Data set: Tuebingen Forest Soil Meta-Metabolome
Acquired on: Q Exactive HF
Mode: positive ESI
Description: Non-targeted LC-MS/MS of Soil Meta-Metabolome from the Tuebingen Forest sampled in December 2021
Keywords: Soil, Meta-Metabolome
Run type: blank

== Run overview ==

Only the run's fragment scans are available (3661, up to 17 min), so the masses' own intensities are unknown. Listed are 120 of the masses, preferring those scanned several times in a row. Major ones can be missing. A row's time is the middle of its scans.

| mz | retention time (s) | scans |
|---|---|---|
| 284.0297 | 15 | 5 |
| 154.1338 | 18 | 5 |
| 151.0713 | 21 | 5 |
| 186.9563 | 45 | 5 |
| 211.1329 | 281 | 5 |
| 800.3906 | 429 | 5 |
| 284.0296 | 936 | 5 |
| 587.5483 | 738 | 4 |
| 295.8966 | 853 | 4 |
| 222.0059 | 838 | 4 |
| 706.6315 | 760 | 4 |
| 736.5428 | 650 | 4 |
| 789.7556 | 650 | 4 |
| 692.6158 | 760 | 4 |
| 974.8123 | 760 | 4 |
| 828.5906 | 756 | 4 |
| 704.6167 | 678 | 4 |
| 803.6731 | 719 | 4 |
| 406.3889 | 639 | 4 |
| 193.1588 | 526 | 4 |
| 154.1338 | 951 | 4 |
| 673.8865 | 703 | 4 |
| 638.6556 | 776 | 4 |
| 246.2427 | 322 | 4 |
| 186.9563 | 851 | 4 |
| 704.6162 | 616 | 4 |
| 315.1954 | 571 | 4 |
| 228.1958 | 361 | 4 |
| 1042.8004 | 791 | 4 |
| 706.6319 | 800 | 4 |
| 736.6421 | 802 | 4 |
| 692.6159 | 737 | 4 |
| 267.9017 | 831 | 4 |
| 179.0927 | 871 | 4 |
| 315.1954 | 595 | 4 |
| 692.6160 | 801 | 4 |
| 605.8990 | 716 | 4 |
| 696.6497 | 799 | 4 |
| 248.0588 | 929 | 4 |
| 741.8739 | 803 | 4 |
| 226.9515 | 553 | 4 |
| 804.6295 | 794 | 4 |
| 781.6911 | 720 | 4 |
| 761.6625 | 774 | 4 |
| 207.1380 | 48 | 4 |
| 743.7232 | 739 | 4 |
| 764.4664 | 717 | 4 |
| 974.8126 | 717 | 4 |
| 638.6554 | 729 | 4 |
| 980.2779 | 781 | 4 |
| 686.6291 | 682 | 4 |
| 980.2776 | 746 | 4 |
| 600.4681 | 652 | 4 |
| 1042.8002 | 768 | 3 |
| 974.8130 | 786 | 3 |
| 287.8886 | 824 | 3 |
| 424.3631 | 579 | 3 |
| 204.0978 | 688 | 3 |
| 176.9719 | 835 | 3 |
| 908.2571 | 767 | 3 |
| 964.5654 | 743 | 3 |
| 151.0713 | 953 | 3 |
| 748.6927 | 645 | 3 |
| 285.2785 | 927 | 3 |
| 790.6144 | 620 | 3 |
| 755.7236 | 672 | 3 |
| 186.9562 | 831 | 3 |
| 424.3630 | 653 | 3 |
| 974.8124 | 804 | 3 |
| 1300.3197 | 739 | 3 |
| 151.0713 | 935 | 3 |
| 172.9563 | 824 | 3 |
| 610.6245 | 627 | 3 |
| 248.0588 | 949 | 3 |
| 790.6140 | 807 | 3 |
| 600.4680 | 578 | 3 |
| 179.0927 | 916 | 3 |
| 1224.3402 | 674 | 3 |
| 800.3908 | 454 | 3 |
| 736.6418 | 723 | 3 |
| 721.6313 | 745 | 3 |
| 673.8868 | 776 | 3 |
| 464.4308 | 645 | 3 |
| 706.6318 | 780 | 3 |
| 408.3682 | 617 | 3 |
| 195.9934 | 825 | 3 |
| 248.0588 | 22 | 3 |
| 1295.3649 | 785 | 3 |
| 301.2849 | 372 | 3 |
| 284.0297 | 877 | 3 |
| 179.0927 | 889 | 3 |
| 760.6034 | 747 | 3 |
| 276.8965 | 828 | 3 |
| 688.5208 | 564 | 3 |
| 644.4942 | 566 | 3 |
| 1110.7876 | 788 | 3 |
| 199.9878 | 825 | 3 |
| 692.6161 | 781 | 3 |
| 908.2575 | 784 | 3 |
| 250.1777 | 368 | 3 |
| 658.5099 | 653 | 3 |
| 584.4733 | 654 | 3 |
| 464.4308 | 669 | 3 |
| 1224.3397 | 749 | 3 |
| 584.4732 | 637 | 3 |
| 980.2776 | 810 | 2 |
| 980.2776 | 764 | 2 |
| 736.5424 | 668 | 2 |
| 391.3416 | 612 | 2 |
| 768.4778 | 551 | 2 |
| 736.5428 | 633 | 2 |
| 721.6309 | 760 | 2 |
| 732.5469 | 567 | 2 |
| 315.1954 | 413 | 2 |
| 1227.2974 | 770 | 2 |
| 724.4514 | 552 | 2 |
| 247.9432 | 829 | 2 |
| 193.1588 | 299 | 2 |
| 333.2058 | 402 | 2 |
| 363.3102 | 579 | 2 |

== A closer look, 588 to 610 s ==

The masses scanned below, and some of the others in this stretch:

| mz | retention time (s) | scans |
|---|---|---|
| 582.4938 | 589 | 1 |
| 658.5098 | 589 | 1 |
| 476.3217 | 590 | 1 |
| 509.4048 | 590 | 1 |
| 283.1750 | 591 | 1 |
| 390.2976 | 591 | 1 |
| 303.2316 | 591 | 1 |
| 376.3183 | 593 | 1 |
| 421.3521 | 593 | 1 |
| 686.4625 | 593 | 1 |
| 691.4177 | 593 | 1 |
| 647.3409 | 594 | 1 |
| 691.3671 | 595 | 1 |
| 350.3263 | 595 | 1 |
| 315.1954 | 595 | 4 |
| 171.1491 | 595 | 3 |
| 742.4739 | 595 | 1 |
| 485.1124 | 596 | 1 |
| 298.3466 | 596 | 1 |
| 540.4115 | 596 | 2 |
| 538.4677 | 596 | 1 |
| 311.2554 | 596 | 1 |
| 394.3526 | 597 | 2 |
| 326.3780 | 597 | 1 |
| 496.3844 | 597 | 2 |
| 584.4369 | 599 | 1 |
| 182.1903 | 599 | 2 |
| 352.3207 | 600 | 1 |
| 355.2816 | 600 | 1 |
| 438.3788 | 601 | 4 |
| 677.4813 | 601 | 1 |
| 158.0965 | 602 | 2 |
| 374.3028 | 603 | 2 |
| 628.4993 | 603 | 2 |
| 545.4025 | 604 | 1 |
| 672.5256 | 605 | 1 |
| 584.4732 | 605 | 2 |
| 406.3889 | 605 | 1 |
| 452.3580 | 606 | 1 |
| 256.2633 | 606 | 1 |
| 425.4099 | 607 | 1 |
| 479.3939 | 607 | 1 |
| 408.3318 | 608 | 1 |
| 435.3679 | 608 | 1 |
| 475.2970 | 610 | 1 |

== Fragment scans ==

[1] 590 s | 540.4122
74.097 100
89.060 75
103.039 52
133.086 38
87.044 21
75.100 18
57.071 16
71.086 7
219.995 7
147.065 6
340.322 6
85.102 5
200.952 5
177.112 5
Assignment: Tentative composition C27H58NO9+. Confidence 0.53.
Annotated peaks: 177.112: C8H17O4+; 147.065: C6H11O4+; 133.086: C6H13O3+; 103.039: C4H7O3+; 89.060: C4H9O2+; 87.044: C4H7O2+; 85.102: C6H13+; 71.086: C5H11+; 57.071: C4H9+

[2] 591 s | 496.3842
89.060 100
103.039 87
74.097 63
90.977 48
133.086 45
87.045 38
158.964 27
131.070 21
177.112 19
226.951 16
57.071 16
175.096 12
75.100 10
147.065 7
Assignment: Ion formula C25H54NO8+; adduct and structure open. Confidence 0.91.
Annotated peaks: 177.112: C8H17O4+; 147.065: C6H11O4+; 133.086: C6H13O3+; 131.070: C6H11O3+; 103.039: C4H7O3+; 89.060: C4H9O2+; 87.045: C4H7O2+; 57.071: C4H9+

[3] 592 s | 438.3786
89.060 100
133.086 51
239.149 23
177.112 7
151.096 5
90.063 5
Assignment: C23H52NO6+; most likely C23H48O6 as [M+NH4]+. No structure assigned. Confidence 0.88.
Ranked candidates for C23H48O6 [M+NH4]+: 2-[2-[2-[2-(2-tridecoxyethoxy)ethoxy]ethoxy]ethoxy]ethanol, CCCCCCCCCCCCCOCCOCCOCCOCCOCCO (0.20); CCCCCCCCCCCC(C)OCCOCCOCCOCCOCCO (in silico) (0.11); not listed (0.69)
Annotated peaks: 239.149: C10H23O6+ (C13H29N lost); 151.096: C6H15O4+

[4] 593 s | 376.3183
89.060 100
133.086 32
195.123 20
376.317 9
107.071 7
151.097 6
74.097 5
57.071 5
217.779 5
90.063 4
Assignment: By mass alone: 151.097 C6H15O4+, 133.086 C6H13O3+, 107.071 C4H11O3+, 89.060 C4H9O2+, 74.097 C4H12N+.

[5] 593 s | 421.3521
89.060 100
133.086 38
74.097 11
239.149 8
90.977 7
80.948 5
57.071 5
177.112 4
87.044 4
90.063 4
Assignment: C23H49O6+; most likely C23H48O6 as [M+H]+. No structure assigned. Confidence 0.97.
Ranked candidates for C23H48O6 [M+H]+: 2-[2-[2-[2-(2-tridecoxyethoxy)ethoxy]ethoxy]ethoxy]ethanol, CCCCCCCCCCCCCOCCOCCOCCOCCOCCO (0.48); not listed (0.52)
Annotated peaks: 239.149: C10H23O6+ (C13H26 lost); 87.044: C4H7O2+; 57.071: C4H9+

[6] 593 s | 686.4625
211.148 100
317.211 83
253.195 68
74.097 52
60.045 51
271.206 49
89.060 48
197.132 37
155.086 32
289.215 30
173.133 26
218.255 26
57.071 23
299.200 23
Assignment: Tentative composition C40H64NO8+. Confidence 0.65.
Annotated peaks: 271.206: C19H27O+; 253.195: C19H25+; 211.148: C16H19+; 197.132: C15H17+; 173.133: C13H17+; 155.086: C12H11+; 57.071: C4H9+

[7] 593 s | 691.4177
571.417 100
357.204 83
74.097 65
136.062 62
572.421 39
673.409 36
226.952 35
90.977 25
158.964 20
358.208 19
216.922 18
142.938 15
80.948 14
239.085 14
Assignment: Tentative composition C40H60NaO8+.

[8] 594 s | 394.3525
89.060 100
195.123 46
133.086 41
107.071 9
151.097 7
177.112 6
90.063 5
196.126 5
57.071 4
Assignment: C21H48NO5+; most likely C21H44O5 as [M+NH4]+. No structure assigned. Confidence 0.98. Class: Organooxygen compounds.
Ranked candidates for C21H44O5 [M+NH4]+: 2-[2-[2-(2-tridecoxyethoxy)ethoxy]ethoxy]ethanol, CCCCCCCCCCCCCOCCOCCOCCOCCO (0.13); 2-[2-[2-(2-tridecan-7-yloxyethoxy)ethoxy]ethoxy]ethanol, CCCCCCC(CCCCCC)OCCOCCOCCOCCO (0.06); CCCCCCCCCCCC(C)OCCOCCOCCOCCO (in silico) (0.04); not listed (0.77)
Annotated peaks: 195.123: C8H19O5+ (C13H29N lost); 151.097: C6H15O4+; 107.071: C4H11O3+; 57.071: C4H9+

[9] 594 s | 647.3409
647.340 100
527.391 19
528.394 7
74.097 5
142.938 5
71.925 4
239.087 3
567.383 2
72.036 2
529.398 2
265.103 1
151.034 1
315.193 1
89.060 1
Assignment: By mass alone: 89.060 C4H9O2+, 74.097 C4H12N+.

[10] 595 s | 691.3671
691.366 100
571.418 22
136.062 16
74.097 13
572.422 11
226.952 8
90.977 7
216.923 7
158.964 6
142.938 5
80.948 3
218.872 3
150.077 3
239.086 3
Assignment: By mass alone: 150.077 C5H12NO4+, 136.062 C5H6N5+, 74.097 C4H12N+.

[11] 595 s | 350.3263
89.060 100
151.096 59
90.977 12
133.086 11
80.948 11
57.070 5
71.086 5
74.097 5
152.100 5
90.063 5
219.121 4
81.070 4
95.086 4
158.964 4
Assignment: C19H44NO4+; most likely C19H40O4 as [M+NH4]+. No structure assigned. Confidence 0.93.
Ranked candidates for C19H40O4 [M+NH4]+: 2-[2-(2-tridecoxyethoxy)ethoxy]ethanol, CCCCCCCCCCCCCOCCOCCOCCO (0.50); 2-[2-(2-tridecan-2-yloxyethoxy)ethoxy]ethanol, CCCCCCCCCCCC(C)OCCOCCOCCO (0.09); not listed (0.41)
Annotated peaks: 151.096: C6H15O4+ (C13H29N lost); 95.086: C7H11+; 81.070: C6H9+; 71.086: C5H11+; 57.070: C4H9+

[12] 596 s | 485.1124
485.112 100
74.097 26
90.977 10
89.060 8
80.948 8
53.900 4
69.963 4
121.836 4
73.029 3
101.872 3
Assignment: Tentative composition C23H21F3N2NaO3S+. This ion alone may not settle the call. Confidence 0.90.
Annotated peaks: 485.112: C23H21F3N2NaO3S+ (precursor); 74.097: C4H12N+; 73.029: C3H5O2+

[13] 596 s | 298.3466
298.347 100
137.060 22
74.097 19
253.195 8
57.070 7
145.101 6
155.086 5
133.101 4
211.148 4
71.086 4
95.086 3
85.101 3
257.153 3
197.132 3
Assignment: Tentative composition C20H44N+.

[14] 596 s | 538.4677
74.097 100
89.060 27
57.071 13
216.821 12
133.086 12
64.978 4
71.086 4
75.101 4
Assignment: Tentative composition C29H64NO7+. Confidence 0.80.
Annotated peaks: 71.086: C5H11+; 57.071: C4H9+

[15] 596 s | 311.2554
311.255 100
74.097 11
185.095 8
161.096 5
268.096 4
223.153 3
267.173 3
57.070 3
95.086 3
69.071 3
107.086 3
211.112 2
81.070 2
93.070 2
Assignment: Ion formula C17H36NaO3+; adduct and structure open. This ion alone may not settle the call.

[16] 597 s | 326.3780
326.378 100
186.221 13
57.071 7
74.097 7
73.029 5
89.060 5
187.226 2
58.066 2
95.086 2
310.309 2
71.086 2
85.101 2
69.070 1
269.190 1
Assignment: [M]+ of C22H48N; a weak lead is Didecyl-dimethylammonium, CCCCCCCCCC[N+](C)(C)CCCCCCCCCC or something close to it. Confidence 0.61. Class: Organonitrogen compounds.
Ranked candidates for C22H48N [M]+: Didecyl-dimethylammonium, CCCCCCCCCC[N+](C)(C)CCCCCCCCCC (0.45); decyl-diethyl-octylazanium, CCCCCCCCCC[N+](CC)(CC)CCCCCCCC (0.17); not listed (0.38)
Annotated peaks: 326.378: C22H48N+ (precursor); 186.221: C12H28N+ (C10H20 lost); 85.101: C6H13+; 74.097: C4H12N+; 71.086: C5H11+; 69.070: C5H9+; 58.066: C3H8N+; 57.071: C4H9+

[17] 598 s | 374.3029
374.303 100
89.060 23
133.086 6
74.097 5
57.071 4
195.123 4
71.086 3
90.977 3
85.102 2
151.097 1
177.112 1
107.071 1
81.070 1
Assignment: Ion formula C22H41NNaO2+; adduct and structure open. This ion alone may not settle the call. Confidence 0.98.
Annotated peaks: 374.303: C22H41NNaO2+ (precursor); 85.102: C6H13+; 81.070: C6H9+; 74.097: C4H12N+; 71.086: C5H11+; 57.071: C4H9+

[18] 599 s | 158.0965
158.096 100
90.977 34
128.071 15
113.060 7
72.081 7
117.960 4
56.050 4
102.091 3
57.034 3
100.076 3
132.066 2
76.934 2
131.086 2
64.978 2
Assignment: By mass alone: 131.086 C10H11+.

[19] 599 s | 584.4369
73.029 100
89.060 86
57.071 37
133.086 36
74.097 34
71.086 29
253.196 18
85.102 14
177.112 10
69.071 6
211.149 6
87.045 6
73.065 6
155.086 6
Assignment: Ion formula C29H62NO10+; adduct and structure open. Confidence 0.99. Class: Carboxylic acids and derivatives.
Annotated peaks: 253.196: C19H25+; 211.149: C16H19+; 177.112: C8H17O4+; 155.086: C12H11+; 133.086: C6H13O3+; 89.060: C4H9O2+; 87.045: C4H7O2+; 85.102: C6H13+; 73.065: C4H9O+; 73.029: C3H5O2+; 71.086: C5H11+; 69.071: C5H9+; 57.071: C4H9+

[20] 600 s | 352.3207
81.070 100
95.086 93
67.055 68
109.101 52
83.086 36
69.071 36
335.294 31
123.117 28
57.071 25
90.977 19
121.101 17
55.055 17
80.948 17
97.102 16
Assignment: Ion formula C22H42NO2+; adduct and structure open. Confidence 1.00.
Annotated peaks: 123.117: C9H15+; 121.101: C9H13+; 109.101: C8H13+; 97.102: C7H13+; 95.086: C7H11+; 83.086: C6H11+; 81.070: C6H9+; 69.071: C5H9+; 67.055: C5H7+; 57.071: C4H9+; 55.055: C4H7+

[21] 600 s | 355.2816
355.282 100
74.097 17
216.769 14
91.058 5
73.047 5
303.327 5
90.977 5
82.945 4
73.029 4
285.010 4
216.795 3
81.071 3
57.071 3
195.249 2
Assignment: Ion formula C19H40NaO4+; adduct and structure open. This ion alone may not settle the call.

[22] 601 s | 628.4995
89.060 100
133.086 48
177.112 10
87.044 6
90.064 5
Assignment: [M+NH4]+ of C32H66O10; a weak lead is CCCCCCCCCCCCCCOCCOCCOCCOCCOCCOCCOCCOCCOCCO or something close to it. Confidence 0.65.
Annotated peaks: 177.112: C8H17O4+; 133.086: C6H13O3+; 89.060: C4H9O2+; 87.044: C4H7O2+

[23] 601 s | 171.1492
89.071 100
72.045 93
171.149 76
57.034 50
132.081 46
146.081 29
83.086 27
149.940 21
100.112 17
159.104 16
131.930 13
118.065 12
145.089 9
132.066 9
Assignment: C9H19N2O+; most likely C9H18N2O as [M+H]+. No structure assigned. Confidence 0.72.
Annotated peaks: 171.149: C9H19N2O+ (precursor); 100.112: C6H14N+ (C3H5NO lost); 89.071: C3H9N2O+ (C6H10 lost); 83.086: C6H11+ (C3H8N2O lost); 72.045: C3H6NO+ (C6H13N lost); 57.034: C3H5O+ (C6H14N2 lost)

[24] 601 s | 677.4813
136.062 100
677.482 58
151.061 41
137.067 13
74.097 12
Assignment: Tentative composition C34H70NaO11+. This ion alone may not settle the call.

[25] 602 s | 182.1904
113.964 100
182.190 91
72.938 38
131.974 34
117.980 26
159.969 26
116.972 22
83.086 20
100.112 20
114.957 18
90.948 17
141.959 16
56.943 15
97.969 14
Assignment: C12H24N+; most likely C12H23N as [M+H]+. No structure assigned. Some main peaks are unassigned, so the spectrum may be mixed.

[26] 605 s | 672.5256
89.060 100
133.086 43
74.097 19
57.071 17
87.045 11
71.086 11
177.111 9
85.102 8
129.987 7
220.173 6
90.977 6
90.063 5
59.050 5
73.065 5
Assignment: [M+NH4]+ of C34H70O11; a weak lead is CCCCCCCCCCCCCCOCCOCCOCCOCCOCCOCCOCCOCCOCCOCCO or something close to it. Confidence 0.51.
Ranked candidates for C34H70O11 [M+NH4]+: CCCCCCCCCCCCCCOCCOCCOCCOCCOCCOCCOCCOCCOCCOCCO (0.35); not listed (0.65)
Annotated peaks: 133.086: C6H13O3+; 89.060: C4H9O2+; 87.045: C4H7O2+; 85.102: C6H13+; 73.065: C4H9O+; 71.086: C5H11+; 59.050: C3H7O+; 57.071: C4H9+

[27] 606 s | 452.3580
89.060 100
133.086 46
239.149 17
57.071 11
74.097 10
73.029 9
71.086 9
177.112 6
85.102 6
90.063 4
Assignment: C23H50NO7+; most likely C23H46O7 as [M+NH4]+. No structure assigned. Confidence 0.85. Class: Carboxylic acids and derivatives.
Ranked candidates for C23H46O7 [M+NH4]+: CCCCCCCCCCCCOCCOCCOCCOCCOCCOC=O (in silico) (0.09); C=CCCCCCCCCCOCCOCCOCCOCCOCCOCCO (0.07); not listed (0.84)
Annotated peaks: 239.149: C10H23O6+; 177.112: C8H17O4+; 133.086: C6H13O3+; 89.060: C4H9O2+; 85.102: C6H13+; 73.029: C3H5O2+; 71.086: C5H11+; 57.071: C4H9+

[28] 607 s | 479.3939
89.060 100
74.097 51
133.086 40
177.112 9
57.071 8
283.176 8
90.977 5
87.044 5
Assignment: C26H55O7+; most likely C26H54O7 as [M+H]+. No structure assigned. Confidence 0.96.
Ranked candidates for C26H54O7 [M+H]+: 3,6,9,12,15,18-Hexaoxadotriacontan-1-ol, CCCCCCCCCCCCCCOCCOCCOCCOCCOCCOCCO (0.40); not listed (0.60)
Annotated peaks: 283.176: C12H27O7+ (C14H28 lost); 87.044: C4H7O2+; 57.071: C4H9+

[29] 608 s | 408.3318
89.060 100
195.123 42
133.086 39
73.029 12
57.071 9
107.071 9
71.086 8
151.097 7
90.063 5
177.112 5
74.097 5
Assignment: [M+NH4]+ of C21H42O6; a weak lead is 2-[2-[2-(2-dodecoxyethoxy)ethoxy]ethoxy]ethyl formate, CCCCCCCCCCCCOCCOCCOCCOCCOC=O or something close to it. Confidence 0.69.
Annotated peaks: 195.123: C8H19O5+; 151.097: C6H15O4+; 107.071: C4H11O3+; 73.029: C3H5O2+; 71.086: C5H11+; 57.071: C4H9+

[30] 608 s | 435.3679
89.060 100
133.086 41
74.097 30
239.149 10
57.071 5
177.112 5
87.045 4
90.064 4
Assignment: [M+H]+ of C24H50O6; a weak lead is CCCCCCCCCCCCCCOCCOCCOCCOCCOCCO or something close to it. Confidence 0.52.
Annotated peaks: 239.149: C10H23O6+ (C14H28 lost); 87.045: C4H7O2+; 57.071: C4H9+

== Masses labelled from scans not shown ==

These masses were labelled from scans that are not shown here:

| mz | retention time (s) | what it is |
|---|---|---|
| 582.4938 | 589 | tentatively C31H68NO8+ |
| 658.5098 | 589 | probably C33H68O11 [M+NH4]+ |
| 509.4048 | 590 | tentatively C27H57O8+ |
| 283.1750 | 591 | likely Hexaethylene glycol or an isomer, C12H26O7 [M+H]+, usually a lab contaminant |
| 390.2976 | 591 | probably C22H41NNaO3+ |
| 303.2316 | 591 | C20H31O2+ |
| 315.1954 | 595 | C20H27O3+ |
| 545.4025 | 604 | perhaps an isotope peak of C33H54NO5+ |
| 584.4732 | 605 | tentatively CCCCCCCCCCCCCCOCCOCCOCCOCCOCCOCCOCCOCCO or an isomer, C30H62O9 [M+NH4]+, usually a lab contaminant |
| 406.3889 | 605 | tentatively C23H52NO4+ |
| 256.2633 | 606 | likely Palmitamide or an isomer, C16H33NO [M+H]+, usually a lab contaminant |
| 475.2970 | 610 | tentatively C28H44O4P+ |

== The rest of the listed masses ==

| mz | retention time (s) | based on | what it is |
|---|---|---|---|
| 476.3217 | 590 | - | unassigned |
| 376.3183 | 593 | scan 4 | unassigned |
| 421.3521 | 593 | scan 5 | probably C23H48O6 [M+H]+ |
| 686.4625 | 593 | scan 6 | tentatively C40H64NO8+ |
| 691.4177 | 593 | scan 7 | tentatively C40H60NaO8+ |
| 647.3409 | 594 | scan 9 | unassigned |
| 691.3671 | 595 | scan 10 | unassigned |
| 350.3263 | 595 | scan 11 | probably C19H40O4 [M+NH4]+ |
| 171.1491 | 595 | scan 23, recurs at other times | probably C9H18N2O [M+H]+ (perhaps background, or a peak's tail) |
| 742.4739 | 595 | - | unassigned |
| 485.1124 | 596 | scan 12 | tentatively C23H21F3N2NaO3S+ |
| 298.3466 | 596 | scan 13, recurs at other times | tentatively C20H44N+ (perhaps background, or a peak's tail) |
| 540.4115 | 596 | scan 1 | tentatively C27H58NO9+, in a PEG-type series, so probably a contaminant |
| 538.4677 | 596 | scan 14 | tentatively C29H64NO7+ |
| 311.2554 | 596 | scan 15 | probably C17H36NaO3+ |
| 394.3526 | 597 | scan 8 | probably C21H44O5 [M+NH4]+ |
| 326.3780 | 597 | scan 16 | tentatively Didecyl-dimethylammonium or an isomer, C22H48N [M]+, usually a lab contaminant |
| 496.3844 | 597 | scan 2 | C25H54NO8+, in a PEG-type series, so probably a contaminant |
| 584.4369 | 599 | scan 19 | C29H62NO10+, in a PEG-type series, so probably a contaminant |
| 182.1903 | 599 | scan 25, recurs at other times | probably C12H23N [M+H]+ (the spectrum may be mixed) (perhaps background, or a peak's tail) |
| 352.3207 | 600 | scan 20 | C22H42NO2+ |
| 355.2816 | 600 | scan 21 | probably C19H40NaO4+ |
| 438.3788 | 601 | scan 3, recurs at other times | probably C23H48O6 [M+NH4]+ (perhaps background, or a peak's tail) |
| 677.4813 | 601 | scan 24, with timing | probably [M+Na]+ of the molecule that gives 672.5256 (C34H70O11), usually a lab contaminant |
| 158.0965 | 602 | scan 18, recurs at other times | unassigned (perhaps background, or a peak's tail) |
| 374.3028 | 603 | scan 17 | probably C22H41NNaO2+ |
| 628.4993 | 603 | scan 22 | tentatively CCCCCCCCCCCCCCOCCOCCOCCOCCOCCOCCOCCOCCOCCO or an isomer, C32H66O10 [M+NH4]+, usually a lab contaminant |
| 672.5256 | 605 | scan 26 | tentatively CCCCCCCCCCCCCCOCCOCCOCCOCCOCCOCCOCCOCCOCCOCCO or an isomer, C34H70O11 [M+NH4]+, usually a lab contaminant |
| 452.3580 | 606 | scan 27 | probably C23H46O7 [M+NH4]+, in a PEG-type series, so probably a contaminant |
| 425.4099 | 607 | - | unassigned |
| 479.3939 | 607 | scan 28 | probably C26H54O7 [M+H]+ |
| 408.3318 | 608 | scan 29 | tentatively 2-[2-[2-(2-dodecoxyethoxy)ethoxy]ethoxy]ethyl formate or an isomer, C21H42O6 [M+NH4]+, usually a lab contaminant |
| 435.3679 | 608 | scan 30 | tentatively CCCCCCCCCCCCCCOCCOCCOCCOCCOCCO or an isomer, C24H50O6 [M+H]+, usually a lab contaminant |

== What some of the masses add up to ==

- At 605 s, 2 masses probably come from one molecule, tentatively CCCCCCCCCCCCCCOCCOCCOCCOCCOCCOCCOCCOCCOCCOCCO or an isomer (C34H70O11), usually a lab contaminant: 672.5256 [M+NH4]+ and 677.4813 [M+Na]+.